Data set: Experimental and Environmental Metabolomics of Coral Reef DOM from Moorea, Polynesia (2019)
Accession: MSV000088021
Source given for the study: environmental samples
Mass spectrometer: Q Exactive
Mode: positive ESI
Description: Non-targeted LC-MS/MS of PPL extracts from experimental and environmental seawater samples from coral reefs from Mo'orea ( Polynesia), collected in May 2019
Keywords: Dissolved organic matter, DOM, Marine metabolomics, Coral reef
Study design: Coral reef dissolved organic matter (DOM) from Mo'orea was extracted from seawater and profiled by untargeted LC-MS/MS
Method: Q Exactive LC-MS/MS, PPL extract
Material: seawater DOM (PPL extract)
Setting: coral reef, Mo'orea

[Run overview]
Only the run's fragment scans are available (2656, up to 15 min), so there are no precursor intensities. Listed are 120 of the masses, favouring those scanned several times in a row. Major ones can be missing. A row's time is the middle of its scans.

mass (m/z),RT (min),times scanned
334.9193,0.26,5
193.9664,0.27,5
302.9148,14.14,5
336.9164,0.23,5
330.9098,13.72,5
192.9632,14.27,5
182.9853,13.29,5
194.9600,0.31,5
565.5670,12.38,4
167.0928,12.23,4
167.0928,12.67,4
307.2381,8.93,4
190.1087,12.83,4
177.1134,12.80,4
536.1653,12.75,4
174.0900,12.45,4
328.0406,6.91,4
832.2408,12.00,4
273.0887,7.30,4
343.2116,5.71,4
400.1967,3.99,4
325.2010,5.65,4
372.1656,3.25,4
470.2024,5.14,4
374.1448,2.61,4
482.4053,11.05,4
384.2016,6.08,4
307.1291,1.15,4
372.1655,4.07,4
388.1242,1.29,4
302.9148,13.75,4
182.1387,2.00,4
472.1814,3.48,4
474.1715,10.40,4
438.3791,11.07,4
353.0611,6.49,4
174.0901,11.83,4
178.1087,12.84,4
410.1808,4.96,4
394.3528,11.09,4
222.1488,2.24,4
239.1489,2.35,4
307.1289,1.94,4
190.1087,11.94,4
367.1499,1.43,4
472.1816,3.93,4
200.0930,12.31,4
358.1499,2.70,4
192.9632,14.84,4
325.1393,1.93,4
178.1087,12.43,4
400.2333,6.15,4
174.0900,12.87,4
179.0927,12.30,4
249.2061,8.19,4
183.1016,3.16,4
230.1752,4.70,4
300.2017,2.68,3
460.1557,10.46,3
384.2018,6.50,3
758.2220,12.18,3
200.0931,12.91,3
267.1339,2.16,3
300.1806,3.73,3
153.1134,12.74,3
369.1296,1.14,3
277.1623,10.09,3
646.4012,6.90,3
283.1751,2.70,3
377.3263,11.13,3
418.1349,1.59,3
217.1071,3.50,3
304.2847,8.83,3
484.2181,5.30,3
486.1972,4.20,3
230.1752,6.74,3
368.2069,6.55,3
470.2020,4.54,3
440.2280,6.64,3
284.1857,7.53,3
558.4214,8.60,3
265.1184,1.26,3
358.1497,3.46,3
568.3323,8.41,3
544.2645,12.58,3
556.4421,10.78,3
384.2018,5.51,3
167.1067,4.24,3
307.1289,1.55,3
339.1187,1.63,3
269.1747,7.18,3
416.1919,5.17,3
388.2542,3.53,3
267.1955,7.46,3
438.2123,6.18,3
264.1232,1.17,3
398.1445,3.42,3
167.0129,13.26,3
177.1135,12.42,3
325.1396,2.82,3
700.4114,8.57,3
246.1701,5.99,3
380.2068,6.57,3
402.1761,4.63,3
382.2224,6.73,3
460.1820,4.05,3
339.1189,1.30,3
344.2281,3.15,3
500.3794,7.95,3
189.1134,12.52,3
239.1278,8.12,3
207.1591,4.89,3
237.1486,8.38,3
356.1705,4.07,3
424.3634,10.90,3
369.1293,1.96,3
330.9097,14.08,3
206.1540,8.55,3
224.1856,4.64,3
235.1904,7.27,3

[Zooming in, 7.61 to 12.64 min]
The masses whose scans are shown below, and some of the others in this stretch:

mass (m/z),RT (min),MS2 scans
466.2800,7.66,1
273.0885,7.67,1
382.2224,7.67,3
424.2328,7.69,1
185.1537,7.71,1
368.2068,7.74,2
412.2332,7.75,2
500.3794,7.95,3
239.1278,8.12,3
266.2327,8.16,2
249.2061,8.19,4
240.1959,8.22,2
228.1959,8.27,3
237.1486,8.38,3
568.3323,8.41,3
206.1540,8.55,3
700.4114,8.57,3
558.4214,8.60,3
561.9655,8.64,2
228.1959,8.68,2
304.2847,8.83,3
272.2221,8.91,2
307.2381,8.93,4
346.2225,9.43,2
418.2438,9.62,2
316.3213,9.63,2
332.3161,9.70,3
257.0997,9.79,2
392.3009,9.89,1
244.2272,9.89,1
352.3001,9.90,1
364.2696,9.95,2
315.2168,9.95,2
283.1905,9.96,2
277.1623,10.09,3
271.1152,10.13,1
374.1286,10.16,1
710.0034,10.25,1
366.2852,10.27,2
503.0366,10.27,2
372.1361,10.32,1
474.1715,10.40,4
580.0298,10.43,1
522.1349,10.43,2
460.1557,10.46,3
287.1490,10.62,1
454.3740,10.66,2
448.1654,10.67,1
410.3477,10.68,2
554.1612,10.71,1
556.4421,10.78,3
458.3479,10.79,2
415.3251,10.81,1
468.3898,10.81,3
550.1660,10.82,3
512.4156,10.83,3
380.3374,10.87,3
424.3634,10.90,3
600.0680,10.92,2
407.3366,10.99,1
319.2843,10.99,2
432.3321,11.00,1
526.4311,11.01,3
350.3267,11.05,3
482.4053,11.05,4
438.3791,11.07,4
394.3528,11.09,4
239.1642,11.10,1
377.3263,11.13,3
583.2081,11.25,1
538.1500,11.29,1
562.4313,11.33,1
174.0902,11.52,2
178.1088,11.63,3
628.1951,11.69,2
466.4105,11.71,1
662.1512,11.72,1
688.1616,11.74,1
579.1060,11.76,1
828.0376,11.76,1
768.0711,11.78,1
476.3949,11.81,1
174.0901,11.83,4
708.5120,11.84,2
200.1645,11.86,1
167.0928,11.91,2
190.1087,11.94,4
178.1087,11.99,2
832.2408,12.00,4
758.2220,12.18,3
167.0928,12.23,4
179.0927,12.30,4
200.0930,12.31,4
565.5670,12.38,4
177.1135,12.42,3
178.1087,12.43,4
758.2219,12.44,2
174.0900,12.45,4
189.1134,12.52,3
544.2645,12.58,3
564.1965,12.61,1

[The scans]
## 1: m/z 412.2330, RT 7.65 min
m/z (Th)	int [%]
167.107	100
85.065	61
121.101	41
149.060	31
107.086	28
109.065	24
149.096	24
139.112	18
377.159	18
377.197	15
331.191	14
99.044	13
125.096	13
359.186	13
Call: Ion C21H34NO7+, likely [M+NH4]+ of C21H30O7; structure open.
Assigned peaks: 85.065: C5H9O+; 99.044: C5H7O2+; 107.086: C8H11+; 109.065: C7H9O+; 121.101: C9H13+; 125.096: C8H13O+; 139.112: C9H15O+; 149.060: C9H9O2+; 149.096: C10H13O+; 167.107: C10H15O2+; 331.191: C20H27O4+; 359.186: C21H27O5+; 377.197: C21H29O6+

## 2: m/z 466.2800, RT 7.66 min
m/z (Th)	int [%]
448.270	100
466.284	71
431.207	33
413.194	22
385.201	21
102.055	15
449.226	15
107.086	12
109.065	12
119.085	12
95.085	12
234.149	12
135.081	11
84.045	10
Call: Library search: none. No formula scored well. Neutral losses: H2O to 448.270. Fragments with one fitting formula: 135.081 C9H11O+, 119.085 C9H11+, 109.065 C7H9O+, 107.086 C8H11+, 102.055 C4H8NO2+, 95.085 C7H11+, 84.045 C4H6NO+.

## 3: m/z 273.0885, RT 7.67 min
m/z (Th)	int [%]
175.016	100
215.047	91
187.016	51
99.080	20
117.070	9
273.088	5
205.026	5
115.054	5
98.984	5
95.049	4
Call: Tentative composition C12H18O5P+.
Assigned peaks: 95.049: C6H7O+; 98.984: H4O4P+; 99.080: C6H11O+; 115.054: C9H7+; 117.070: C9H9+; 175.016: C6H8O4P+; 187.016: C7H8O4P+; 205.026: C7H10O5P+; 215.047: C9H12O4P+; 273.088: C12H18O5P+ (precursor)

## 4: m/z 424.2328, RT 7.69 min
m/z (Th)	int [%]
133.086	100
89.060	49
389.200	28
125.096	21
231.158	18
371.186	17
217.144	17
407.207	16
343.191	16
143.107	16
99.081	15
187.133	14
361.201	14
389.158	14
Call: Tentative composition C22H34NO7+.
Possible structures for C22H30O7 [M+NH4]+ (probability): Longikaurin D, C=C1C(=O)C23CC1CC(O)C2C12CCCC(C)(COC(C)=O)C1C(O)C3(O)OC2 13%; Enanderianin C, C=C1C(=O)C23CC1CCC2C12COC3(O)C(O)C1C(C)(COC(C)=O)CCC2O 12%; Longikaurin B, C=C1C(=O)C23C(O)C1CCC2C12CCCC(C)(COC(C)=O)C1C(O)C3(O)OC2 8%; something else 67%
Assigned peaks: 89.060: C4H9O2+; 99.081: C6H11O+; 125.096: C8H13O+; 133.086: C6H13O3+; 143.107: C8H15O2+; 187.133: C10H19O3+; 217.144: C11H21O4+; 343.191: C21H27O4+; 361.201: C21H29O5+; 371.186: C22H27O5+; 407.207: C22H31O7+

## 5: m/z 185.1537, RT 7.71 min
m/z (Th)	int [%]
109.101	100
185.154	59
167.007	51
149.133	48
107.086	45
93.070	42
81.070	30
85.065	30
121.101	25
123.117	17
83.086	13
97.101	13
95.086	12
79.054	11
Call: Ion C11H21O2+, likely [M+H]+ of C11H20O2; structure open.
Assigned peaks: 79.054: C6H7+; 81.070: C6H9+; 83.086: C6H11+; 85.065: C5H9O+; 93.070: C7H9+; 95.086: C7H11+; 97.101: C7H13+; 107.086: C8H11+; 109.101: C8H13+; 121.101: C9H13+; 123.117: C9H15+; 149.133: C11H17+; 185.154: C11H21O2+ (precursor)

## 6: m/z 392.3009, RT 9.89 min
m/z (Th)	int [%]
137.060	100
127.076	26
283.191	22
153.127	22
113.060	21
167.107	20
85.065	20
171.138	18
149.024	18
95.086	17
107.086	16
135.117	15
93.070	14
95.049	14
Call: Tentative composition C20H42NO6+.
Assigned peaks: 85.065: C5H9O+; 93.070: C7H9+; 95.049: C6H7O+; 95.086: C7H11+; 107.086: C8H11+; 113.060: C6H9O2+; 127.076: C7H11O2+; 135.117: C10H15+; 137.060: C8H9O2+; 153.127: C10H17O+; 167.107: C10H15O2+; 171.138: C10H19O2+

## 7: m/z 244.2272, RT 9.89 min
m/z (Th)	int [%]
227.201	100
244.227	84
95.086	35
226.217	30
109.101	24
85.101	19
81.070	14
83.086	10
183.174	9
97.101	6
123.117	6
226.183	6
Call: [M+H]+ of C14H29NO2; a weak lead is N-lauroylethanolamine, CCCCCCCCCCCC(=O)NCCO or something close to it.
Assigned peaks: 81.070: C6H9+; 83.086: C6H11+; 85.101: C6H13+; 95.086: C7H11+; 97.101: C7H13+; 109.101: C8H13+; 123.117: C9H15+; 183.174: C12H23O+; 226.217: C14H28NO+; 227.201: C14H27O2+; 244.227: C14H30NO2+ (precursor)

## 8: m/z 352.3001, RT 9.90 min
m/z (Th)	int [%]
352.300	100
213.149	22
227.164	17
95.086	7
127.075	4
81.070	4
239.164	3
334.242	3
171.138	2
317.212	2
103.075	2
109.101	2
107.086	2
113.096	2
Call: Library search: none. No formula scored well. Fragments with one fitting formula: 127.075 C7H11O2+, 113.096 C7H13O+, 109.101 C8H13+, 107.086 C8H11+, 103.075 C5H11O2+, 95.086 C7H11+, 81.070 C6H9+.

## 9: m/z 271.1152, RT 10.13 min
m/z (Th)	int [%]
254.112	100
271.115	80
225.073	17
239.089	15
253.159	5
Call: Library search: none. Tentative formulas, best first: C17H19OS+ 0.67; C11H20NaO6+ 0.23. Under C17H19OS+: fragments: 239.089 C16H15S+, 225.073 C15H13S+. Neutral losses: CH4O to 239.089, C2H6O to 225.073.

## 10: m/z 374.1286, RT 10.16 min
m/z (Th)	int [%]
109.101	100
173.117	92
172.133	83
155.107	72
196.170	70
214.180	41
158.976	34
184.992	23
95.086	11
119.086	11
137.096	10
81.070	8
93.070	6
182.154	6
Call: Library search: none. Tentative formulas, best first: C18H26Cl2NO3+ 0.14. Fragments with one fitting formula: 173.117 C9H17O3+, 172.133 C9H18NO2+, 155.107 C9H15O2+, 137.096 C9H13O+, 119.086 C9H11+, 109.101 C8H13+, 95.086 C7H11+, 93.070 C7H9+, 81.070 C6H9+.

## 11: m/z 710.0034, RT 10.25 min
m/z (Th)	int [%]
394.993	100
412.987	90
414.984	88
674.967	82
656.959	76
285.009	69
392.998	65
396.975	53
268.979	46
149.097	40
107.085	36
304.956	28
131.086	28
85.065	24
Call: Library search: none. No formula scored well. Neutral losses: H2O + NH3 to 674.967. Fragments with one fitting formula: 149.097 C10H13O+, 131.086 C10H11+, 107.085 C8H11+, 85.065 C5H9O+.

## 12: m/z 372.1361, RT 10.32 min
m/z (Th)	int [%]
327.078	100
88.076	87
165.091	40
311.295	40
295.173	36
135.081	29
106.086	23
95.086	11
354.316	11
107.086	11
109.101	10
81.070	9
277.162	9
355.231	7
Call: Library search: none. Tentative formulas, best first: C21H23ClNO3+ 0.20. Neutral losses: C2H7N to 327.078. Fragments with one fitting formula: 135.081 C9H11O+, 109.101 C8H13+, 107.086 C8H11+, 106.086 C4H12NO2+, 95.086 C7H11+, 88.076 C4H10NO+, 81.070 C6H9+.

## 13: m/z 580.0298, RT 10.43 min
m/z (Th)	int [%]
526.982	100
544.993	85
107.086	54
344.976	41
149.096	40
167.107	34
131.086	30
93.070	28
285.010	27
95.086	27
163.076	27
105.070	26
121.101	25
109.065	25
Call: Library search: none. No formula scored well. Neutral losses: H2O + NH3 to 544.993. Fragments with one fitting formula: 149.096 C10H13O+, 131.086 C10H11+, 121.101 C9H13+, 109.065 C7H9O+, 107.086 C8H11+, 105.070 C8H9+, 95.086 C7H11+, 93.070 C7H9+.

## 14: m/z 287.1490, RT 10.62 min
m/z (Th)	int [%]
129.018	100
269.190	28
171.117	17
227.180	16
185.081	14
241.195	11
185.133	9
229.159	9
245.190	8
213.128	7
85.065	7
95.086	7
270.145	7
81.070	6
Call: Ion C14H23O6+, likely [M+H]+ of C14H22O6; structure open.
Assigned peaks: 81.070: C6H9+; 85.065: C5H9O+; 95.086: C7H11+; 129.018: C5H5O4+; 171.117: C13H15+; 185.081: C9H13O4+

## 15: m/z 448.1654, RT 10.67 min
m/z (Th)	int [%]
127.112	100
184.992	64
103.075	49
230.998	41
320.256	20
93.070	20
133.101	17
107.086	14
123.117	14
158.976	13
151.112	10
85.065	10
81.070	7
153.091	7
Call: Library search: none. No formula scored well. Fragments with one fitting formula: 153.091 C9H13O2+, 151.112 C10H15O+, 133.101 C10H13+, 127.112 C8H15O+, 123.117 C9H15+, 107.086 C8H11+, 103.075 C5H11O2+, 93.070 C7H9+, 85.065 C5H9O+, 81.070 C6H9+.

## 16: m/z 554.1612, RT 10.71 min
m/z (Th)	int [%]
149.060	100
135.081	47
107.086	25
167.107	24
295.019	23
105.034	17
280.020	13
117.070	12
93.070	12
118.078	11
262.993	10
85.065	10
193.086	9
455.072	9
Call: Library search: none. Tentative formulas, best first: C19H34NNaO14P+ 0.10; C23H28N3O13+ 0.10. Fragments with one fitting formula: 167.107 C10H15O2+, 135.081 C9H11O+, 117.070 C9H9+, 107.086 C8H11+, 93.070 C7H9+, 85.065 C5H9O+.

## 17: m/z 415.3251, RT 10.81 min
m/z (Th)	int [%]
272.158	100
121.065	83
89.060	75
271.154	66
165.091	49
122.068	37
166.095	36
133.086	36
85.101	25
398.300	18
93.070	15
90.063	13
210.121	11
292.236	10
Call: Ion C23H44NO5+, likely [M+NH4]+ of C23H40O5; structure open. The selected precursor is its M+1 isotope peak.

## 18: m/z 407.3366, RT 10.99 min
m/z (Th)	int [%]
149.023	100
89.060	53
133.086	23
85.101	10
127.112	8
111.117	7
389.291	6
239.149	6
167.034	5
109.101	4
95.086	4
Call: The ion is C22H47O6+.

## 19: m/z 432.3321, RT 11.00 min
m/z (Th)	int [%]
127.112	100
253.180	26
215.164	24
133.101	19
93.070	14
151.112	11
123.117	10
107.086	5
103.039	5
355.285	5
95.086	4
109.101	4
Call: Tentative composition C23H46NO6+.
Assigned peaks: 93.070: C7H9+; 95.086: C7H11+; 103.039: C4H7O3+; 107.086: C8H11+; 109.101: C8H13+; 123.117: C9H15+; 127.112: C8H15O+; 133.101: C10H13+; 151.112: C10H15O+; 215.164: C12H23O3+; 355.285: C21H39O4+

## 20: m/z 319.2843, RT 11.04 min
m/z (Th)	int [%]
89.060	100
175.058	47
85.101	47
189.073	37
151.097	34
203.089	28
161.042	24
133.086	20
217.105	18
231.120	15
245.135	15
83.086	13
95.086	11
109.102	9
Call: [M+H]+ of C18H38O4; a weak lead is Triethylene Glycol Monododecyl Ether, CCCCCCCCCCCCOCCOCCOCCO or something close to it.
Possible structures for C18H38O4 [M+H]+ (probability): Triethylene Glycol Monododecyl Ether, CCCCCCCCCCCCOCCOCCOCCO 10%; something else 90%
Assigned peaks: 83.086: C6H11+; 85.101: C6H13+; 95.086: C7H11+; 109.102: C8H13+; 151.097: C6H15O4+

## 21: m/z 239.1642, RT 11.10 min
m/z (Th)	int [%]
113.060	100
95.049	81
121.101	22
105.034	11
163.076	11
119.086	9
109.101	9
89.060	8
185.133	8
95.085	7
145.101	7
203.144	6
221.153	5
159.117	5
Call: The ion is C14H23O3+. A better scan would help confirm this.
Assigned peaks: 95.049: C6H7O+; 95.085: C7H11+; 105.034: C7H5O+; 109.101: C8H13+; 113.060: C6H9O2+; 119.086: C9H11+; 121.101: C9H13+; 145.101: C11H13+; 159.117: C12H15+; 185.133: C14H17+; 203.144: C14H19O+; 221.153: C14H21O2+

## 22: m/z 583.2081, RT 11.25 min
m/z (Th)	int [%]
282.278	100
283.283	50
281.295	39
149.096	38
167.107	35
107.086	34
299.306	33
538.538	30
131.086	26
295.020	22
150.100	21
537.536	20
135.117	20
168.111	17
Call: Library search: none. No formula scored well. Fragments with one fitting formula: 167.107 C10H15O2+, 149.096 C10H13O+, 135.117 C10H15+, 131.086 C10H11+, 107.086 C8H11+.

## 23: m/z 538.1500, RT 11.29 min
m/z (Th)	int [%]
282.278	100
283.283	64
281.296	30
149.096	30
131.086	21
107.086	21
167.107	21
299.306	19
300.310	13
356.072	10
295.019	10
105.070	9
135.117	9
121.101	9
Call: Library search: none. No formula scored well. Fragments with one fitting formula: 149.096 C10H13O+, 135.117 C10H15+, 131.086 C10H11+, 121.101 C9H13+, 107.086 C8H11+, 105.070 C8H9+.

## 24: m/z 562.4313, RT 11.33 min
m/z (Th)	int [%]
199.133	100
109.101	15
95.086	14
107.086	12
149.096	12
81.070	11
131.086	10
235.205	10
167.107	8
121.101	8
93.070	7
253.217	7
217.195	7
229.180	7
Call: Ion C30H60NO8+, likely [M+NH4]+ of C30H56O8; structure open. A better scan would help confirm this.
Assigned peaks: 81.070: C6H9+; 93.070: C7H9+; 95.086: C7H11+; 107.086: C8H11+; 109.101: C8H13+; 121.101: C9H13+; 131.086: C10H11+; 149.096: C10H13O+; 167.107: C10H15O2+; 199.133: C11H19O3+; 217.195: C16H25+; 229.180: C13H25O3+; 235.205: C16H27O+; 253.217: C16H29O2+

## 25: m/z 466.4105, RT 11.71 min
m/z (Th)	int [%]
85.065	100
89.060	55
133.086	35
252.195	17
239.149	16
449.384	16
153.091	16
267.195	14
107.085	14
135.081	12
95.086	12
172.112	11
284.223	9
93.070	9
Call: [M+NH4]+ of C25H52O6; a weak lead is CCCCCCCCCCCCCCCOCCOCCOCCOCCOCCO or something close to it. Likely class: Organooxygen compounds.
Possible structures for C25H52O6 [M+NH4]+ (probability): CCCCCCCCCCCCCCCOCCOCCOCCOCCOCCO 27%; something else 73%
Assigned peaks: 85.065: C5H9O+; 93.070: C7H9+; 95.086: C7H11+; 107.085: C8H11+; 135.081: C9H11O+; 153.091: C9H13O2+; 239.149: C10H23O6+; 449.384: C25H53O6+

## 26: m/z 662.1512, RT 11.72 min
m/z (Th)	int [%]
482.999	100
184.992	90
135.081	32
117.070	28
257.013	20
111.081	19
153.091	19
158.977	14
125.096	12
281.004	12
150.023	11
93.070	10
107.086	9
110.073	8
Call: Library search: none. No formula scored well. Fragments with one fitting formula: 153.091 C9H13O2+, 135.081 C9H11O+, 125.096 C8H13O+, 117.070 C9H9+, 111.081 C7H11O+, 107.086 C8H11+, 93.070 C7H9+.

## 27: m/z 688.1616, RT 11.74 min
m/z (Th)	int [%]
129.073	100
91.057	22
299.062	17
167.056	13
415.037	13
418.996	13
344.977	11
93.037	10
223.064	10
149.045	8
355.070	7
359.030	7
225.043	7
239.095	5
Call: Reads as siloxane background ion. A better scan would help confirm this.

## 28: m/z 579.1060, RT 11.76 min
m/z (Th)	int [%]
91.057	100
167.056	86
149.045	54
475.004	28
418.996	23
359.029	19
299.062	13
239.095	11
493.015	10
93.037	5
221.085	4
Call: Reads as siloxane background ion.

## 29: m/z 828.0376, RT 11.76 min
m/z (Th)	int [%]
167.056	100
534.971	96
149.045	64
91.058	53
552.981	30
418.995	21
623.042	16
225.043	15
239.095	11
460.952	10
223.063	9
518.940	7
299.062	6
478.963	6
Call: Reads as siloxane background ion.

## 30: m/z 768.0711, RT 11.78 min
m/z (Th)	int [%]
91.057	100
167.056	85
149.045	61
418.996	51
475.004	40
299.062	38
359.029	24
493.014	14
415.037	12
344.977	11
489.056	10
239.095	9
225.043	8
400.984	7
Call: Reads as siloxane background ion.

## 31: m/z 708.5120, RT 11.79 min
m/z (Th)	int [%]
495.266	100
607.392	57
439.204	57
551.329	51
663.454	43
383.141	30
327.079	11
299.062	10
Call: Reads as siloxane background ion. A better scan would help confirm this.

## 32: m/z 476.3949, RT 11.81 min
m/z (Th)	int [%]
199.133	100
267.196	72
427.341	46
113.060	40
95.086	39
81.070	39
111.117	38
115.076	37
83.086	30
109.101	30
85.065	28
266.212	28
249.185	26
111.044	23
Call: Ion C26H54NO6+, likely [M+NH4]+ of C26H50O6; structure open.
Assigned peaks: 81.070: C6H9+; 83.086: C6H11+; 85.065: C5H9O+; 95.086: C7H11+; 109.101: C8H13+; 111.044: C6H7O2+; 111.117: C8H15+; 113.060: C6H9O2+; 115.076: C6H11O2+; 199.133: C11H19O3+; 249.185: C16H25O2+; 427.341: C25H47O5+

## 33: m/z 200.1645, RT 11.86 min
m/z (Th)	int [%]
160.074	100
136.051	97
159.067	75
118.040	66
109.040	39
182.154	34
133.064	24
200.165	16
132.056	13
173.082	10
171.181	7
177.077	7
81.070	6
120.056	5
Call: Tentative composition C11H22NO2+. Possibly formed in the source. Much of the strong signal is not assigned to this ion.

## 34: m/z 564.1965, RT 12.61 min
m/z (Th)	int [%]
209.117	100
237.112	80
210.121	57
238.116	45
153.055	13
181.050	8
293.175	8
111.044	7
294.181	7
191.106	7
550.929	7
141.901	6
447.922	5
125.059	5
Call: Reads as siloxane background ion. A better scan would help confirm this.

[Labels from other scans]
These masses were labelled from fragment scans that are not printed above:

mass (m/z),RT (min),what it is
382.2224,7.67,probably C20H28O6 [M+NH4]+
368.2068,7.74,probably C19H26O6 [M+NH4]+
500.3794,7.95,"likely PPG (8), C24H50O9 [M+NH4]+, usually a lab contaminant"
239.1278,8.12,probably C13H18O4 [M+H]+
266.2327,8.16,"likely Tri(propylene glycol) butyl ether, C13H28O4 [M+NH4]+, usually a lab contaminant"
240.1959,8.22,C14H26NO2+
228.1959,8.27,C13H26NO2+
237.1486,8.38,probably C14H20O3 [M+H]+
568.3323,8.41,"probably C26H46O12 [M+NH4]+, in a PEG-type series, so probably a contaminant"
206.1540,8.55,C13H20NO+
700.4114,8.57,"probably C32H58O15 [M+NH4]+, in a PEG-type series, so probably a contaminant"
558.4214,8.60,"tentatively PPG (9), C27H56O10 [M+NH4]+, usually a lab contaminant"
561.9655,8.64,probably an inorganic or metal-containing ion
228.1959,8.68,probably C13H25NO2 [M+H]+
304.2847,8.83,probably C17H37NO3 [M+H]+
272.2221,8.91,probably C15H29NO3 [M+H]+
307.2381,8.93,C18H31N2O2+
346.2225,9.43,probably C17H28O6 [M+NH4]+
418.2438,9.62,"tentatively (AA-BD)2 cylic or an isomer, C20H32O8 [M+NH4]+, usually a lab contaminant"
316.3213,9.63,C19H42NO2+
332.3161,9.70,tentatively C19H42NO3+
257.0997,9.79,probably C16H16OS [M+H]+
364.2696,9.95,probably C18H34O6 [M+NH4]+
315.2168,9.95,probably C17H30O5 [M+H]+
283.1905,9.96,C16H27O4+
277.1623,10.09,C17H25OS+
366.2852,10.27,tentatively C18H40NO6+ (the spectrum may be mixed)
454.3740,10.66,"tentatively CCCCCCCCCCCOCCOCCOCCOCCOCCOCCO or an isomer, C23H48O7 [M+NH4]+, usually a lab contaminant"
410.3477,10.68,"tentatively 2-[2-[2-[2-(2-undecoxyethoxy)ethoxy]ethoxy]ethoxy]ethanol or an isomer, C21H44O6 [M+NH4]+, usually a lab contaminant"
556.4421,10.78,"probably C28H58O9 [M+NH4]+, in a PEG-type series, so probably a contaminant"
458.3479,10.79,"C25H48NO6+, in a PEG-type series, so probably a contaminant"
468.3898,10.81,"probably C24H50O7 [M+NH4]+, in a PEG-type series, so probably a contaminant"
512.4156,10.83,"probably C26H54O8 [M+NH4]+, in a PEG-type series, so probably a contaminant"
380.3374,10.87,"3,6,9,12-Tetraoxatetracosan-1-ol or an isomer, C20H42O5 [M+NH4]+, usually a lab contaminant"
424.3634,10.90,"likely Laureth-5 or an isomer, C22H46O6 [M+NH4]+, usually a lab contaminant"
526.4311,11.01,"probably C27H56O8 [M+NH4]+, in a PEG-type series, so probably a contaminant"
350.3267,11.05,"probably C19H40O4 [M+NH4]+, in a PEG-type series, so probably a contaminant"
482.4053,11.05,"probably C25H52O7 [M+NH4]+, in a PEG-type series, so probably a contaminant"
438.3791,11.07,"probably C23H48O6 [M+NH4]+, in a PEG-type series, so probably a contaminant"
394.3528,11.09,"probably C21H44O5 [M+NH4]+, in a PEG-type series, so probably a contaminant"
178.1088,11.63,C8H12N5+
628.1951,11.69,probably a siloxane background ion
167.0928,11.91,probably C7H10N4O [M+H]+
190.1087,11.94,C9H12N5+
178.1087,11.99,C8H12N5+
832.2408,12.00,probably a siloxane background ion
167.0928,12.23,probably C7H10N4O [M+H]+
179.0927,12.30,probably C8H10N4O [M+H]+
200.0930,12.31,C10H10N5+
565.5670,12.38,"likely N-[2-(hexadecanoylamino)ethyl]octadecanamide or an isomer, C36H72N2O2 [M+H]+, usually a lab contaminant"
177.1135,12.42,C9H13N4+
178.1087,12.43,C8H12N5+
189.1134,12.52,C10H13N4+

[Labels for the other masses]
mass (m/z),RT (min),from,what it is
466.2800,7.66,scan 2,not assigned
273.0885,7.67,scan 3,tentatively C12H18O5P+
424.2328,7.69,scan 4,tentatively C22H34NO7+
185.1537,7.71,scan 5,probably C11H20O2 [M+H]+
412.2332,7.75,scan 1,probably C21H30O7 [M+NH4]+
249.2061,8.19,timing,"probably [M+H]+ of the molecule that gives 266.2327 (likely Tri(propylene glycol) butyl ether), usually a lab contaminant"
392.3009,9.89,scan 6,tentatively C20H42NO6+
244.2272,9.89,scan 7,"tentatively N-lauroylethanolamine or an isomer, C14H29NO2 [M+H]+"
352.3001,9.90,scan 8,not assigned
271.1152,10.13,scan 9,not assigned
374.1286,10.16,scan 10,not assigned
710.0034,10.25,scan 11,not assigned
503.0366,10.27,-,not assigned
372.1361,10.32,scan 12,not assigned
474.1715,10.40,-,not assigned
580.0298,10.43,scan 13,not assigned
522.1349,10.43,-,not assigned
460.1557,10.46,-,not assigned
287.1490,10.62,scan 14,probably C14H22O6 [M+H]+
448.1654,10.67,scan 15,not assigned
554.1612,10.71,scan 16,not assigned
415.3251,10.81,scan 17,perhaps an isotope peak of C23H44NO5+
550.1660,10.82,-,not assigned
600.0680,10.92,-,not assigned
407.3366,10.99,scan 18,probably C22H47O6+
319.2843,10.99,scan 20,"tentatively Triethylene Glycol Monododecyl Ether or an isomer, C18H38O4 [M+H]+, usually a lab contaminant"
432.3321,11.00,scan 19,tentatively C23H46NO6+
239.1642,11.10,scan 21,probably C14H23O3+
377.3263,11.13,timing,"probably [M+H]+ of the molecule that gives 394.3528 (C21H44O5), in a PEG-type series, so probably a contaminant"
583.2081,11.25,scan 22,not assigned
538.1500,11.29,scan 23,not assigned
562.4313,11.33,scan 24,probably C30H56O8 [M+NH4]+
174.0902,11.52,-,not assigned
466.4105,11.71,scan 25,"tentatively CCCCCCCCCCCCCCCOCCOCCOCCOCCOCCO or an isomer, C25H52O6 [M+NH4]+, usually a lab contaminant"
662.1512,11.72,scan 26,not assigned
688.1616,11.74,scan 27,probably a siloxane background ion
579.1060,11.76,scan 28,probably a siloxane background ion
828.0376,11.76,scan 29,probably a siloxane background ion
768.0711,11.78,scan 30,probably a siloxane background ion
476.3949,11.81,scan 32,probably C26H50O6 [M+NH4]+
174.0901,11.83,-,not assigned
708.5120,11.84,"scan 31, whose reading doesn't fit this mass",not assigned
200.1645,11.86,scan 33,tentatively C11H22NO2+ (the spectrum may be mixed)
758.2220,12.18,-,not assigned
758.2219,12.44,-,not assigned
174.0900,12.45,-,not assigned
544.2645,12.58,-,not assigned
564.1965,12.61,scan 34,probably a siloxane background ion

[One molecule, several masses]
- At 8.16 min, 2 masses probably come from one molecule, likely Tri(propylene glycol) butyl ether (C13H28O4), usually a lab contaminant: 266.2327 [M+NH4]+ and 249.2061 [M+H]+.
- At 11.09 min, 2 masses probably come from one molecule, C21H44O5, in a PEG-type series, so probably a contaminant: 394.3528 [M+NH4]+ and 377.3263 [M+H]+.